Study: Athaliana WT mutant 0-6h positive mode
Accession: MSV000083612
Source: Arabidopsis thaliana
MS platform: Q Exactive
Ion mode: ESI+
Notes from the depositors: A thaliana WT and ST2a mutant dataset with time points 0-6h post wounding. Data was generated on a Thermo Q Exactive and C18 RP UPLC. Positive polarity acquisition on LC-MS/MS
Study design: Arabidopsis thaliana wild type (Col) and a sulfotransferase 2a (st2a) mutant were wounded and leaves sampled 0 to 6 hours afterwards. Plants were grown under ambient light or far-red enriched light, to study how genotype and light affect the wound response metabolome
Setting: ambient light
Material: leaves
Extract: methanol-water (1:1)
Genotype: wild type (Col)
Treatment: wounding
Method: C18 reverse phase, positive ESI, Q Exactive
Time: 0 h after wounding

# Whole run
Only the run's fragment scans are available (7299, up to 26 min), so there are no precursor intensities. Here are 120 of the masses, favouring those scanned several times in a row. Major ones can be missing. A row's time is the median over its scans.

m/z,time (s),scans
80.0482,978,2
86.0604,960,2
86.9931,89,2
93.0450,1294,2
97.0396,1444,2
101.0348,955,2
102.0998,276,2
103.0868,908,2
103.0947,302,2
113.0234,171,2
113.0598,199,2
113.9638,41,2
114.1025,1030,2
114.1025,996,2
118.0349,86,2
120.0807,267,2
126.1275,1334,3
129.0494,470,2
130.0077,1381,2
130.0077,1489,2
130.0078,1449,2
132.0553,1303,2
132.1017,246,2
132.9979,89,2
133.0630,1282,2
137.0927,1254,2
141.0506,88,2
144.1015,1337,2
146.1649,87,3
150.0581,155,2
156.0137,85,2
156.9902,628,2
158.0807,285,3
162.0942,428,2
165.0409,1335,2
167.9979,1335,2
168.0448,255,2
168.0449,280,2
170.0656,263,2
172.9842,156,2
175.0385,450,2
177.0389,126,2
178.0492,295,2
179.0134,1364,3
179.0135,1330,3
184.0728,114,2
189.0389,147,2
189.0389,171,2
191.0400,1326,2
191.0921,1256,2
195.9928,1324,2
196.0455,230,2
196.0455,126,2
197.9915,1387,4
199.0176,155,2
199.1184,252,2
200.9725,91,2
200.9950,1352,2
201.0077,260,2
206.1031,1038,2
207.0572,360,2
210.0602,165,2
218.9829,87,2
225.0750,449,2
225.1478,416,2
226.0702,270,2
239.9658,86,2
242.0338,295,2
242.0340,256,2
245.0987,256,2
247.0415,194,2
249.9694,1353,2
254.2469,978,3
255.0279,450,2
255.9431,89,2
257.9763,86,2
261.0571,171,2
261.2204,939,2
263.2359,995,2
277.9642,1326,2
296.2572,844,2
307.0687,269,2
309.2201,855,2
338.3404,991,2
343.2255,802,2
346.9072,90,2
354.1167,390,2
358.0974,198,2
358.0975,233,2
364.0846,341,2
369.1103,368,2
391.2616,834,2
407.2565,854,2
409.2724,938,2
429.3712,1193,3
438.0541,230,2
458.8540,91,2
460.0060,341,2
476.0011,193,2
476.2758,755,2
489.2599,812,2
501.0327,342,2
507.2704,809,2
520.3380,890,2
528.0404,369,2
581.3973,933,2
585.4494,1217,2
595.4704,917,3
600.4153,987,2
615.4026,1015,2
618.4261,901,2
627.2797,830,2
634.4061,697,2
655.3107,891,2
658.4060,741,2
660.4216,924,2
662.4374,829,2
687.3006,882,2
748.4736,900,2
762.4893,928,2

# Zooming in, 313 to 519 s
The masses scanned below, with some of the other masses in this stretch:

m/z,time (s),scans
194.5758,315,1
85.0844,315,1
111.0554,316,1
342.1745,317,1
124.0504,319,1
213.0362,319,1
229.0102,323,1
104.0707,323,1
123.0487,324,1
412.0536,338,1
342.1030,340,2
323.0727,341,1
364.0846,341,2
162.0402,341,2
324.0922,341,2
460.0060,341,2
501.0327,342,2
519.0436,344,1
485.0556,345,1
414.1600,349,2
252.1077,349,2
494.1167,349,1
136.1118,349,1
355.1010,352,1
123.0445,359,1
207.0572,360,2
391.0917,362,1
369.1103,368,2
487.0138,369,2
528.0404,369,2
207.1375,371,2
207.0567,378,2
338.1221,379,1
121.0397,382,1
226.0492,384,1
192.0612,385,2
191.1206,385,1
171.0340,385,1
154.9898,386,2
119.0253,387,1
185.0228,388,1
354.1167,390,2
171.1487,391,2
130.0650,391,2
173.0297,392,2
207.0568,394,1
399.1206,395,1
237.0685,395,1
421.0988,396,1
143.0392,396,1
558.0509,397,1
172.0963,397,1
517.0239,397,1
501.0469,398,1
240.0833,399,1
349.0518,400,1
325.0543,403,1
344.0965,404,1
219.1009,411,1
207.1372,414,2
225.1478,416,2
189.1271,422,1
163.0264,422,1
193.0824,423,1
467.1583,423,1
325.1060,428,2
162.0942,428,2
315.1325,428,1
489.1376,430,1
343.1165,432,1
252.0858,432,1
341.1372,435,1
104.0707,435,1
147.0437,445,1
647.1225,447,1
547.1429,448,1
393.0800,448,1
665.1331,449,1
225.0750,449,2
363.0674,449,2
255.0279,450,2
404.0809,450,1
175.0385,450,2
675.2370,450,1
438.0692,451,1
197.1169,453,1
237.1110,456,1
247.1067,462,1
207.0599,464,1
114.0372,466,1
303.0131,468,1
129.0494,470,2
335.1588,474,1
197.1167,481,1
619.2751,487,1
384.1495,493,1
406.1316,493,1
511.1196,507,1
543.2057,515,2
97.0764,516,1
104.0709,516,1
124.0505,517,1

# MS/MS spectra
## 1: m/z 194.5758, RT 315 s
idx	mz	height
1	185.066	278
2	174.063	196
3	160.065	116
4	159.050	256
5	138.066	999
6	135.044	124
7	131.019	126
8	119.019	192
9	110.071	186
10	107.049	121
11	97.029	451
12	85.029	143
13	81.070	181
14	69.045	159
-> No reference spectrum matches. No formula scored well.

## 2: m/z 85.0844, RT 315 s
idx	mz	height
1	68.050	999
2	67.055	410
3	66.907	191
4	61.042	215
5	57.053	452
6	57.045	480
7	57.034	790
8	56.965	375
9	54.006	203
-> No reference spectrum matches. No formula scored well. Mass differences fit C2H4 to 57.053.

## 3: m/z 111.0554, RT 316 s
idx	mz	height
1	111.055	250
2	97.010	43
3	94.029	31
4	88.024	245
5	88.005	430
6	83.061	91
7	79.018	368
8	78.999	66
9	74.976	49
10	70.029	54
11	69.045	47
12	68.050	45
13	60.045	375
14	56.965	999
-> Composition C5H7N2O+; not identified further. This scan alone may not settle the call. Much of the strong signal is not assigned to this ion.

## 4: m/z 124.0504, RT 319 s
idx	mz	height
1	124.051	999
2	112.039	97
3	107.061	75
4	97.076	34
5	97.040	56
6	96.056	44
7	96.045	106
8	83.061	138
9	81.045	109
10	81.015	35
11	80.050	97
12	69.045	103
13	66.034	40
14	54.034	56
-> Ion formula probably C5H6N3O+. This spectrum alone may not be enough to confirm it.

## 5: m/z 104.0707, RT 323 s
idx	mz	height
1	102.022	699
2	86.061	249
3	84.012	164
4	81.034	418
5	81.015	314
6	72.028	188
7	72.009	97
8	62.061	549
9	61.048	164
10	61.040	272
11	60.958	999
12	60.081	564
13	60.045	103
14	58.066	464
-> Composition C4H10NO2+; not identified further.

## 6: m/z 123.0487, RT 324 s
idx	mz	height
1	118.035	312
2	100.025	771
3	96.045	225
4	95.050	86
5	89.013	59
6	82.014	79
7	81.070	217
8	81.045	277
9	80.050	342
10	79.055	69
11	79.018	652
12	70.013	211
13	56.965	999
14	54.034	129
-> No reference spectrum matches. No formula scored well.

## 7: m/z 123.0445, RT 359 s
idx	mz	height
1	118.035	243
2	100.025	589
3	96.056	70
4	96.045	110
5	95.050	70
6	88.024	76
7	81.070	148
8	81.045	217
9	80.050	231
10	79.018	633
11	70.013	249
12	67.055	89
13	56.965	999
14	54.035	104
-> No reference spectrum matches. No formula scored well. By mass alone: 95.050 C6H7O+, 81.045 C4H5N2+, 79.018 C5H3O+, 67.055 C5H7+, 54.035 C3H4N+.

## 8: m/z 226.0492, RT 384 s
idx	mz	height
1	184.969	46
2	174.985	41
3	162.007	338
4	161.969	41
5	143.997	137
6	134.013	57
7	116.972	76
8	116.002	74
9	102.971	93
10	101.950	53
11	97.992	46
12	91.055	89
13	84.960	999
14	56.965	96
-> Reads as inorganic or metal-containing ion.

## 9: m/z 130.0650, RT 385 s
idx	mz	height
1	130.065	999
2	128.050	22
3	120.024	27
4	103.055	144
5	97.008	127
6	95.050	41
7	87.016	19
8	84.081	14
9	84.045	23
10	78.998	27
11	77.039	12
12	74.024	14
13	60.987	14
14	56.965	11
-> Composition C9H8N+; not identified further.

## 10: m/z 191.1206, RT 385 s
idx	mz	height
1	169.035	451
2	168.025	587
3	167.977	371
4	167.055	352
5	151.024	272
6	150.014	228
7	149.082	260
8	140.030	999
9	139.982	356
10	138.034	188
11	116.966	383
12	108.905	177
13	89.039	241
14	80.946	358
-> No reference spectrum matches. No formula scored well.

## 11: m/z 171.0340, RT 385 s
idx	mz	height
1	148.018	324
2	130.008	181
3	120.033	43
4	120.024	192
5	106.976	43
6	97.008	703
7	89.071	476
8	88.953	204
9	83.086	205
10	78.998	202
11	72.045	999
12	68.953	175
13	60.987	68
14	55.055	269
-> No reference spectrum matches. No formula scored well. By mass alone: 55.055 C4H7+.

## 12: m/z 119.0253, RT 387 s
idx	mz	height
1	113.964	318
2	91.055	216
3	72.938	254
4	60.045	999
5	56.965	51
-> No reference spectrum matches. No formula scored well.

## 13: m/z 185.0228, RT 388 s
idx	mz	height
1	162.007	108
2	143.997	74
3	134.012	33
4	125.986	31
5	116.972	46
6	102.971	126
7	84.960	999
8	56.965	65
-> Probably not a sample metabolite as such: calcium adduct ion, CaC5H9N2O3+.

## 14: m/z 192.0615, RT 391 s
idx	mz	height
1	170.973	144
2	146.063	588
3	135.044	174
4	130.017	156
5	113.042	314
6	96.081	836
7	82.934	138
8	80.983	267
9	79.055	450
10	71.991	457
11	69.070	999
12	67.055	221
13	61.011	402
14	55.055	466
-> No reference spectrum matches. No formula scored well. By mass alone: 96.081 C6H10N+.

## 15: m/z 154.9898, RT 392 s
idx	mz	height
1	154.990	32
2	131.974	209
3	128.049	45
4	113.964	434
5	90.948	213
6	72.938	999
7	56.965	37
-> Reads as inorganic or metal-containing ion.

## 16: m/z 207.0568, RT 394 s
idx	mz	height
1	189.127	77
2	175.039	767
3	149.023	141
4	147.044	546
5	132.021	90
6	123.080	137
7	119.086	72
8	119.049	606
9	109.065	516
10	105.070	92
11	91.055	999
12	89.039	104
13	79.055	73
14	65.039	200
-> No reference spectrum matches. No formula scored well. By mass alone: 119.086 C9H11+, 105.070 C8H9+, 91.055 C7H7+, 89.039 C7H5+, 79.055 C6H7+, 65.039 C5H5+. Possible markers: 91.055 (benzyl or tropylium).

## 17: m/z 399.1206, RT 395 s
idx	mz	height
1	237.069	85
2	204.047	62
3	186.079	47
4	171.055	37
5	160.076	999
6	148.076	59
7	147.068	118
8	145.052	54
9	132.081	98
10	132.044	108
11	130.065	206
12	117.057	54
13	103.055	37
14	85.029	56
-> Tentatively COc1cccc2[nH]cc(CC(=NO)SC3OC(CO)C(O)C(O)C3O)c12 or a related isomer (C17H22N2O7S, [M+H]+).
Structure candidates for C17H22N2O7S [M+H]+, most likely first:
COc1cccc2[nH]cc(CC(=NO)SC3OC(CO)C(O)C(O)C3O)c12 34%
COc1cccc2[nH]cc(CC(S)=NOC3OC(CO)C(O)C(O)C3O)c12 (in silico) 4%
something else 62%
Assigned peaks:
85.029 C4H5O2+
130.065 C9H8N+
132.044 C8H6NO+
132.081 C9H10N+
147.068 C9H9NO+•
148.076 C9H10NO+
160.076 C10H10NO+
204.047 C11H10NOS+
237.069 C11H13N2O2S+

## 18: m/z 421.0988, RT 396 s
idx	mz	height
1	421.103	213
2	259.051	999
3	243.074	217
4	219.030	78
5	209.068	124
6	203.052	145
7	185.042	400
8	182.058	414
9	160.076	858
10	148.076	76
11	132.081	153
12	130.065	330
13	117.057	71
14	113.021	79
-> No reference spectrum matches. Tentative formulas, best first: C20H18N2NaO7+, score 0.12. By mass alone: 132.081 C9H10N+, 130.065 C9H8N+. Possible markers: 130.065 (indole methylene).

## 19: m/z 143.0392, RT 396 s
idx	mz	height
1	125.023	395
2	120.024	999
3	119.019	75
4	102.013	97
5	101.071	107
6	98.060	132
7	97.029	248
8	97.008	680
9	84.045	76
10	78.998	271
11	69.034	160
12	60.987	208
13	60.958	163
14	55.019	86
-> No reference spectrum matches. No formula scored well. By mass alone: 98.060 C5H8NO+, 84.045 C4H6NO+, 69.034 C4H5O+.

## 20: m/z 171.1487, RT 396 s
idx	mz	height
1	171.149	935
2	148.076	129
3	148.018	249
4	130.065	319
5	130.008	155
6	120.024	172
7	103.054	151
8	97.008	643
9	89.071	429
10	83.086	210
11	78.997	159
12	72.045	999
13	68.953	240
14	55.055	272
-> Ion C9H19N2O+, likely [M+H]+ of C9H18N2O; structure open.

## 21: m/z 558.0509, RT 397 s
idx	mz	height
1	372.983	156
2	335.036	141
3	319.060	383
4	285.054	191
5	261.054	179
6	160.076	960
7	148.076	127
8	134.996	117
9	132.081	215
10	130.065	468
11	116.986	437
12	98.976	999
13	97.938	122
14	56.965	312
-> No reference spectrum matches. No formula scored well. By mass alone: 132.081 C9H10N+, 130.065 C9H8N+. Possible markers: 130.065 (indole methylene).

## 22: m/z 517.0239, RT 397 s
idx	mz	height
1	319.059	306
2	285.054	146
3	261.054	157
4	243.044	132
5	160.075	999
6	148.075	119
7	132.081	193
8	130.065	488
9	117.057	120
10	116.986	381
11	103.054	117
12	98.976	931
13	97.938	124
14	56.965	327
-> Probably not a sample metabolite as such: calcium adduct ion, CaC17H16N3O12Na+.

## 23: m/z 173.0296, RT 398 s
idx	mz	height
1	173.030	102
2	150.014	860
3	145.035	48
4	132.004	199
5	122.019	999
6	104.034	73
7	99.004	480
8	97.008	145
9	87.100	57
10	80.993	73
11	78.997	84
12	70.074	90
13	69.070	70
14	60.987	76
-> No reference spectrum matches. No formula scored well. By mass alone: 104.034 C3H6NO3+.

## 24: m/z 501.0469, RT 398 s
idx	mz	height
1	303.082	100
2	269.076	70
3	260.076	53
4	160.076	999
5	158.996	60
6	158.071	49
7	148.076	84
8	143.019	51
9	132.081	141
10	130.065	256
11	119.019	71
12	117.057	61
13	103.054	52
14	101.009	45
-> Probably not a sample metabolite as such: calcium adduct ion, CaC17H21N2O11S+.

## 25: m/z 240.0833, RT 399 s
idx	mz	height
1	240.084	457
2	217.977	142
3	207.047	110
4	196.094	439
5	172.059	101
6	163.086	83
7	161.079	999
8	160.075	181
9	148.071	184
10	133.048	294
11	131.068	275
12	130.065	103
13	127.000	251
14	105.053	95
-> Ion formula probably C9H15NNaO5+. Another ion of the same compound would help confirm this.

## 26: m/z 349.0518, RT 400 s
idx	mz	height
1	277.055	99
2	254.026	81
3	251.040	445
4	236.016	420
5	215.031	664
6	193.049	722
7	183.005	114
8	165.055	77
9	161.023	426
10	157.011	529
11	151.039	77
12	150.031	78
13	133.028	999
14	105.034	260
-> Tentatively COc1cc(C=CC(=O)OC(CC(=O)O)C(=O)O)cc(O)c1O or a related isomer (C14H14O9, [M+Na]+). Likely class: Cinnamic acids and derivatives.
Structure candidates for C14H14O9 [M+Na]+, most likely first:
COc1cc(C=CC(=O)OC(CC(=O)O)C(=O)O)cc(O)c1O 26%
something else 74%
Assigned peaks:
105.034 C7H5O+
133.028 C8H5O2+
151.039 C8H7O3+
157.011 C4H6NaO5+
161.023 C9H5O3+
165.055 C9H9O3+
193.049 C10H9O4+
215.031 C10H8NaO4+
236.016 C7H8O9+•
251.040 C8H11O9+ (C6H3Na lost)
277.055 C10H13O9+ (C4HNa lost)

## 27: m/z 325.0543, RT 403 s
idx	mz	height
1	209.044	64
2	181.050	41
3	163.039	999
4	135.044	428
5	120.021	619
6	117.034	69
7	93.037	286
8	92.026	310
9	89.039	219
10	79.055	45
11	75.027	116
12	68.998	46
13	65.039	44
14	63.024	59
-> Ion C14H13O9+, likely [M+H]+ of C14H12O9; structure open.
Assigned peaks:
63.024 C5H3+
65.039 C5H5+
68.998 C3HO2+
79.055 C6H7+
89.039 C7H5+
92.026 C6H4O+•
117.034 C8H5O+
120.021 C7H4O2+•
135.044 C8H7O2+
163.039 C9H7O3+
181.050 C9H9O4+

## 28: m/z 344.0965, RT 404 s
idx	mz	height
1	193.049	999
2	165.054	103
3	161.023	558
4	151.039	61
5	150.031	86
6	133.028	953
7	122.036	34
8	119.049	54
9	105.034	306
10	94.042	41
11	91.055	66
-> Comes out with scan 26, and together they fit one molecule, C14H14O9, as [M+Na]+ there and [M+NH4]+ here. Tentatively COc1cc(C=CC(=O)OC(CC(=O)O)C(=O)O)cc(O)c1O or a related isomer (C14H14O9, [M+NH4]+).
Structure candidates for C14H14O9 [M+NH4]+, most likely first:
COc1cc(C=CC(=O)OC(CC(=O)O)C(=O)O)cc(O)c1O 43%
something else 57%
Assigned peaks:
91.055 C7H7+
105.034 C7H5O+
119.049 C8H7O+
133.028 C8H5O2+
151.039 C8H7O3+
161.023 C9H5O3+
165.054 C9H9O3+
193.049 C10H9O4+

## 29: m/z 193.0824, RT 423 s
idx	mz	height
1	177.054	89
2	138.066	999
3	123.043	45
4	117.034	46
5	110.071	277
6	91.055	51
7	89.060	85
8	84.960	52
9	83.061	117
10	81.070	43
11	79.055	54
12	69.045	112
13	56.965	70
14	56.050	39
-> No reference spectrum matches. Tentative formulas, best first: C7H9N6O+, score 0.20. By mass alone: 138.066 C6H8N3O+, 110.071 C5H8N3+, 89.060 C4H9O2+, 83.061 C4H7N2+, 79.055 C6H7+, 69.045 C3H5N2+. Possible markers: 110.071 (histidine immonium).

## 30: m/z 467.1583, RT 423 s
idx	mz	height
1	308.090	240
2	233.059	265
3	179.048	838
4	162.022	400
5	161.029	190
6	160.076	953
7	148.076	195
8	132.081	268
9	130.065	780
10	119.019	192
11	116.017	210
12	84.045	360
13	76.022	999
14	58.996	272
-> Tentatively gammaGluCys(4MeOI3M)Gly, COc1cccc2[nH]cc(CSCC(NC(=O)CCC(N)C(=O)O)C(=O)NCC(=O)O)c12 or a related isomer (C20H26N4O7S, [M+H]+). Likely class: Carboxylic acids and derivatives.
Assigned peaks:
58.996 C2H3S+
76.022 C2H6NS+
84.045 C4H6NO+
116.017 C4H6NOS+
130.065 C9H8N+
132.081 C9H10N+
148.076 C9H10NO+
160.076 C10H10NO+
161.029 C9H7NS+•
162.022 C5H8NO3S+
308.090 C15H16O7+•

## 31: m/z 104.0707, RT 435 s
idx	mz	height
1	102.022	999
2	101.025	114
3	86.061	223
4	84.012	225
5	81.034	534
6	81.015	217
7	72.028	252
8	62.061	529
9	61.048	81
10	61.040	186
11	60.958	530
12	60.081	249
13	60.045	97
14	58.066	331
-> Composition C4H10NO2+; not identified further. Much of the strong signal is not assigned to this ion.

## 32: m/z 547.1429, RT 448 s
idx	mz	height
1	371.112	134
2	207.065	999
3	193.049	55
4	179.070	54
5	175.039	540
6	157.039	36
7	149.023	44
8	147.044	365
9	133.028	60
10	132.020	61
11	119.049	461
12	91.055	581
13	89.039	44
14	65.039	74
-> Ion C26H27O13+, likely [M+H]+ of C26H26O13; structure open.
Assigned peaks:
65.039 C5H5+
89.039 C7H5+
91.055 C7H7+
119.049 C8H7O+
133.028 C8H5O2+
147.044 C9H7O2+
149.023 C8H5O3+
175.039 C10H7O3+
179.070 C10H11O3+
193.049 C10H9O4+
207.065 C11H11O4+

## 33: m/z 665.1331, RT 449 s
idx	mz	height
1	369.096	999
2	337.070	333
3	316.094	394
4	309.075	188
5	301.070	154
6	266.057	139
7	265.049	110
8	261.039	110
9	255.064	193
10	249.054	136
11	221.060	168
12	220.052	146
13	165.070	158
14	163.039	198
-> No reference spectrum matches. No formula scored well.

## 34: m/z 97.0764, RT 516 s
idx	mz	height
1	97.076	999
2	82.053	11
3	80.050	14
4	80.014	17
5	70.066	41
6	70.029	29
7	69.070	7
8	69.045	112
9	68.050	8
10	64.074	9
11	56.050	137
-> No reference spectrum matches. No formula scored well. Mass differences fit NH3 to 80.050, HCN to 70.066, C2H4 to 69.045. By mass alone: 80.050 C5H6N+, 70.066 C4H8N+, 69.070 C5H9+, 69.045 C3H5N2+, 68.050 C4H6N+, 56.050 C3H6N+. Possible markers: 70.066 (proline immonium).

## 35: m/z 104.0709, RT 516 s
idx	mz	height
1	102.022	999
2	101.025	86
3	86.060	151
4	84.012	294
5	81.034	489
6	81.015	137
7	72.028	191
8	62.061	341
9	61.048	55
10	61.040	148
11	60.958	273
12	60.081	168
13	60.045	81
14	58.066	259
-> Composition C4H10NO2+; not identified further. Much of the strong signal is not assigned to this ion.

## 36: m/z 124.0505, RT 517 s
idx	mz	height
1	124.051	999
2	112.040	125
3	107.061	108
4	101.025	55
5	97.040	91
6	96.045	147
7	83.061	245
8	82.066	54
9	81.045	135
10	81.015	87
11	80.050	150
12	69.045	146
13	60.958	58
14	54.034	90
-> Ion formula probably C5H6N3O+. This spectrum alone may not be enough to confirm it.

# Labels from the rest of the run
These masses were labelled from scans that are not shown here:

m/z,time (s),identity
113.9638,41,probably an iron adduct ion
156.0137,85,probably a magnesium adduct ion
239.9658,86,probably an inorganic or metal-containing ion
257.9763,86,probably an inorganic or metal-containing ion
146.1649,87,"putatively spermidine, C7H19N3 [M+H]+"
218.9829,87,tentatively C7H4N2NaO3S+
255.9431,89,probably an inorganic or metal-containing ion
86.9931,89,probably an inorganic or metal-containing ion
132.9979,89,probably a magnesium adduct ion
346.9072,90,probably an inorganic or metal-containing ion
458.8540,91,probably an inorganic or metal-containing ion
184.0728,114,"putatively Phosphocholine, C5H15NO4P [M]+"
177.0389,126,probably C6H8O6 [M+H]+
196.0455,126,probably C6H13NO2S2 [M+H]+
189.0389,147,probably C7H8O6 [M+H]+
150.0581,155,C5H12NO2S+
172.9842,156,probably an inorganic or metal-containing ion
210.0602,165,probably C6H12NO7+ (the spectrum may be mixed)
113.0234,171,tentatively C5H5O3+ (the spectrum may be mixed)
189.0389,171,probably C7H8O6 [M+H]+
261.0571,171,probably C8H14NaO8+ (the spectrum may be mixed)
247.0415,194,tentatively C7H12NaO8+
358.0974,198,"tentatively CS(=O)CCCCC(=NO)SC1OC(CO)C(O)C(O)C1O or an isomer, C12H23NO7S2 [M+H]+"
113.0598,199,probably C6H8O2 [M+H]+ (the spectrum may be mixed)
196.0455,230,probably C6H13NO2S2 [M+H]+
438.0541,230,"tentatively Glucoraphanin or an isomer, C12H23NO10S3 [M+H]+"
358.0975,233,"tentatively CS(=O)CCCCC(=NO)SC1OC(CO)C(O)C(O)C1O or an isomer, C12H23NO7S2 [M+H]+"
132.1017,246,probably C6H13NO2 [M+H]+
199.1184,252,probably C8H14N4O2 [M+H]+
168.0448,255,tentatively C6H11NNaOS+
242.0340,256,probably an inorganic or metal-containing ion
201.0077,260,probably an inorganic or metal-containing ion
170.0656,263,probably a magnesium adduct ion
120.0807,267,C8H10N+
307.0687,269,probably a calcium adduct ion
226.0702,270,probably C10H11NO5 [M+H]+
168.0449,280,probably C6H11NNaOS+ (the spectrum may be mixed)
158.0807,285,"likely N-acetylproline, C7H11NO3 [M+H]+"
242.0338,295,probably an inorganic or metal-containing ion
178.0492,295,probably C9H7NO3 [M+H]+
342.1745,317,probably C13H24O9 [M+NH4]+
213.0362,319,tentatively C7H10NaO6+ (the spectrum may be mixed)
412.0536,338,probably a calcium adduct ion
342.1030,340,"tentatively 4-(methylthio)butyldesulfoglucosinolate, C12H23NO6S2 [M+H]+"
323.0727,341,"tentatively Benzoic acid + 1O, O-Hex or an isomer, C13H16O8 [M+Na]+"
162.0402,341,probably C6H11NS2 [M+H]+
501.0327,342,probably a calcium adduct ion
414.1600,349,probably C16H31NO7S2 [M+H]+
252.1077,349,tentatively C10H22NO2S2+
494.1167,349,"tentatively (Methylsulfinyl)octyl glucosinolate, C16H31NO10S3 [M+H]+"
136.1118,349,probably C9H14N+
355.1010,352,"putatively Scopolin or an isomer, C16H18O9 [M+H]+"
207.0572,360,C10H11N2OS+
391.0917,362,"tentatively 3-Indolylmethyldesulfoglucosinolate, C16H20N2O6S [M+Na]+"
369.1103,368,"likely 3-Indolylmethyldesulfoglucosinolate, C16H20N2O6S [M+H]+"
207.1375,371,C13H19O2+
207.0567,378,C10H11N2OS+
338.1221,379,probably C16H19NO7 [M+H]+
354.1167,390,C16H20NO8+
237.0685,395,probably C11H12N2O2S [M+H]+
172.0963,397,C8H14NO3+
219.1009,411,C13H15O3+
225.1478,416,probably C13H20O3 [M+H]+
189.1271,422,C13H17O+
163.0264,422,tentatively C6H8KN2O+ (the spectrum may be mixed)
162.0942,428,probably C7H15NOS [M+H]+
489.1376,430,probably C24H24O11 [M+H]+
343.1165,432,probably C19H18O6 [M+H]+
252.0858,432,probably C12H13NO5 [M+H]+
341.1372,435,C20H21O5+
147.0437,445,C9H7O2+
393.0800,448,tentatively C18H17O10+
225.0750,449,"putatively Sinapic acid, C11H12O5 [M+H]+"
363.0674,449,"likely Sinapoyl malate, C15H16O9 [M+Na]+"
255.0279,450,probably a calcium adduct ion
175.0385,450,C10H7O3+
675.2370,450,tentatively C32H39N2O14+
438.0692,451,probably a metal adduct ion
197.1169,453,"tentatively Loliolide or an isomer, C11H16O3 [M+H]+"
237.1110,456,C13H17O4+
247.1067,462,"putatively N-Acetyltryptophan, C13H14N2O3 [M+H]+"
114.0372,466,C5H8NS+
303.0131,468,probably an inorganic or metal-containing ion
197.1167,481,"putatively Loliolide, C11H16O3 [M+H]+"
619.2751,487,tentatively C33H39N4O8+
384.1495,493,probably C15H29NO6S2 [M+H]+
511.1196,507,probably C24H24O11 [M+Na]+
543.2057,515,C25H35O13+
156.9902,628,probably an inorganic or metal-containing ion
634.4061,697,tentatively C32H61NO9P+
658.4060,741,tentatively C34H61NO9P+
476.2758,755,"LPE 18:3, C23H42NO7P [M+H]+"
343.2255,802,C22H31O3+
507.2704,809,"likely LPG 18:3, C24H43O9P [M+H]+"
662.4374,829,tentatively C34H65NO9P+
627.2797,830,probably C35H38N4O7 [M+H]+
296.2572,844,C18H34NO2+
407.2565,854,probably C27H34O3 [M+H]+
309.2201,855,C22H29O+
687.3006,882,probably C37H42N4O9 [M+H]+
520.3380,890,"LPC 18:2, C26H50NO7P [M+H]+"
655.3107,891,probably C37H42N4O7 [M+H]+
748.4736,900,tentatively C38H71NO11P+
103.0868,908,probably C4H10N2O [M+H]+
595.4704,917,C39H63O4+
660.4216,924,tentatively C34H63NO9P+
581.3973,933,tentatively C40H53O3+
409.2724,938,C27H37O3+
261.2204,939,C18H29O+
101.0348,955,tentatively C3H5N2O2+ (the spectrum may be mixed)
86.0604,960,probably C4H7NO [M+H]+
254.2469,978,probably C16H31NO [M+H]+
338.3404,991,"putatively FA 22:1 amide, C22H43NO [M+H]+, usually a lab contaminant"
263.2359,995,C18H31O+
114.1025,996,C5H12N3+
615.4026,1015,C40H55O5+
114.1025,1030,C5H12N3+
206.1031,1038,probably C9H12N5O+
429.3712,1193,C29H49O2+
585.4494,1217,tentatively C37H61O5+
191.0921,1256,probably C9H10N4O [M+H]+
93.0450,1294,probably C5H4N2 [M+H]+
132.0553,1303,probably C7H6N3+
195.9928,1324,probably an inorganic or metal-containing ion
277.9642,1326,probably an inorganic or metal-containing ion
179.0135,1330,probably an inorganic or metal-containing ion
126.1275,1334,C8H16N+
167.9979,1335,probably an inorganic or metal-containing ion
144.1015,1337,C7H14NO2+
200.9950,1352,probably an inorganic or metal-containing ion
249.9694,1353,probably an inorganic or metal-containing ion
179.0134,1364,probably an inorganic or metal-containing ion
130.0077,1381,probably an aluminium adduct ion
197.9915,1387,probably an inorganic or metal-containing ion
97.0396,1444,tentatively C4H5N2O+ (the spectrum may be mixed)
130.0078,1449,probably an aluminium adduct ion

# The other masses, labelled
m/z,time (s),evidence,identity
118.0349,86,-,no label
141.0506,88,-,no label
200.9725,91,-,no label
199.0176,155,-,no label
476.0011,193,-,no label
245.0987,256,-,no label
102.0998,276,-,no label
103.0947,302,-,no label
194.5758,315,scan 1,no label
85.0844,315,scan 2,no label
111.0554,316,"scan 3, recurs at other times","probably C5H7N2O+ (the spectrum may be mixed) (perhaps background, or a peak's tail)"
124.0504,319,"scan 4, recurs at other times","tentatively C5H6N3O+ (perhaps background, or a peak's tail)"
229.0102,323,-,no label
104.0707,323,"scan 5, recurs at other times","probably C4H10NO2+ (perhaps background, or a peak's tail)"
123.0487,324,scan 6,no label
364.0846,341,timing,probably [M+Na]+ of the molecule that gives 342.1030 (tentatively 4-(methylthio)butyldesulfoglucosinolate)
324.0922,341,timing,probably [M+H-H2O]+ of the molecule that gives 342.1030 (tentatively 4-(methylthio)butyldesulfoglucosinolate)
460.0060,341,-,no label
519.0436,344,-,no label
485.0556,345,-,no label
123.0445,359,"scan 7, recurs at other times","no label (perhaps background, or a peak's tail)"
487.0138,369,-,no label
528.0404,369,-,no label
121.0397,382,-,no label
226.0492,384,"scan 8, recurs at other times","probably an inorganic or metal-containing ion (perhaps background, or a peak's tail)"
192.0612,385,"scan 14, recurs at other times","no label (perhaps background, or a peak's tail)"
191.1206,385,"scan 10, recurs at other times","no label (perhaps background, or a peak's tail)"
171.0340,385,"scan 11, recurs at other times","no label (perhaps background, or a peak's tail)"
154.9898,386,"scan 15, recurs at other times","probably an inorganic or metal-containing ion (perhaps background, or a peak's tail)"
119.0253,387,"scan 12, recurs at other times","no label (perhaps background, or a peak's tail)"
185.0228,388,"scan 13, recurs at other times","probably a calcium adduct ion (perhaps background, or a peak's tail)"
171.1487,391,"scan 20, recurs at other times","probably C9H18N2O [M+H]+ (perhaps background, or a peak's tail)"
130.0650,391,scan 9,probably C9H8N+
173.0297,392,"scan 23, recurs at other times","no label (perhaps background, or a peak's tail)"
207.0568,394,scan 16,no label
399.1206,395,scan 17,"tentatively COc1cccc2[nH]cc(CC(=NO)SC3OC(CO)C(O)C(O)C3O)c12 or an isomer, C17H22N2O7S [M+H]+"
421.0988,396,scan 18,no label
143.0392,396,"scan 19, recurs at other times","no label (perhaps background, or a peak's tail)"
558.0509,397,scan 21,no label
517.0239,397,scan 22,probably a calcium adduct ion
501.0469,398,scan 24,probably a calcium adduct ion
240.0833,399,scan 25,tentatively C9H15NNaO5+
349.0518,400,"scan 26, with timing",probably [M+Na]+ of the molecule that gives 344.0965 (tentatively COc1cc(C=CC(=O)OC(CC(=O)O)C(=O)O)cc(O)c1O or an isomer)
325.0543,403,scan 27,probably C14H12O9 [M+H]+
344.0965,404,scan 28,"tentatively COc1cc(C=CC(=O)OC(CC(=O)O)C(=O)O)cc(O)c1O or an isomer, C14H14O9 [M+NH4]+"
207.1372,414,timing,probably [M+H-H2O]+ of the molecule that gives 225.1478 (C13H20O3)
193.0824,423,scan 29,no label
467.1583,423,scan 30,"tentatively gammaGluCys(4MeOI3M)Gly or an isomer, C20H26N4O7S [M+H]+"
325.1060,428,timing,probably [M+H-H2O]+ of the molecule that gives 343.1165 (C19H18O6)
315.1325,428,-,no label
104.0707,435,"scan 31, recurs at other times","probably C4H10NO2+ (the spectrum may be mixed) (perhaps background, or a peak's tail)"
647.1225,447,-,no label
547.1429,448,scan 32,probably C26H26O13 [M+H]+
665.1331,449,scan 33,no label
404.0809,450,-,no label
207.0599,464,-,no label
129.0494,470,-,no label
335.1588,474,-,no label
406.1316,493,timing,probably [M+Na]+ of the molecule that gives 384.1495 (C15H29NO6S2)
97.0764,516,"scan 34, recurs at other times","no label (perhaps background, or a peak's tail)"
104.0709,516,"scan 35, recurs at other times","probably C4H10NO2+ (the spectrum may be mixed) (perhaps background, or a peak's tail)"
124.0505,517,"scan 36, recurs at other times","tentatively C5H6N3O+ (perhaps background, or a peak's tail)"
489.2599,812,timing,probably [M+H-H2O]+ of the molecule that gives 507.2704 (likely LPG 18:3)
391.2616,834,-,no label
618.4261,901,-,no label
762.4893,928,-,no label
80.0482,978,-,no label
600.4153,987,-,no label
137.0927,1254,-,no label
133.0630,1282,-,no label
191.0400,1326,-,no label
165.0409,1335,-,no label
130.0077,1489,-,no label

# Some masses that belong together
- At 340 s, 3 masses probably come from one molecule, tentatively 4-(methylthio)butyldesulfoglucosinolate (C12H23NO6S2): 342.1030 [M+H]+, 364.0846 [M+Na]+ and 324.0922 [M+H-H2O]+.
- At 404 s, 2 masses probably come from one molecule, tentatively COc1cc(C=CC(=O)OC(CC(=O)O)C(=O)O)cc(O)c1O or an isomer (C14H14O9): 344.0965 [M+NH4]+ and 349.0518 [M+Na]+.
- At 416 s, 2 masses probably come from one molecule, C13H20O3: 225.1478 [M+H]+ and 207.1372 [M+H-H2O]+.
- At 432 s, 2 masses probably come from one molecule, C19H18O6: 343.1165 [M+H]+ and 325.1060 [M+H-H2O]+.
- At 493 s, 2 masses probably come from one molecule, C15H29NO6S2: 384.1495 [M+H]+ and 406.1316 [M+Na]+.
- At 809 s, 2 masses probably come from one molecule, likely LPG 18:3 (C24H43O9P): 507.2704 [M+H]+ and 489.2599 [M+H-H2O]+.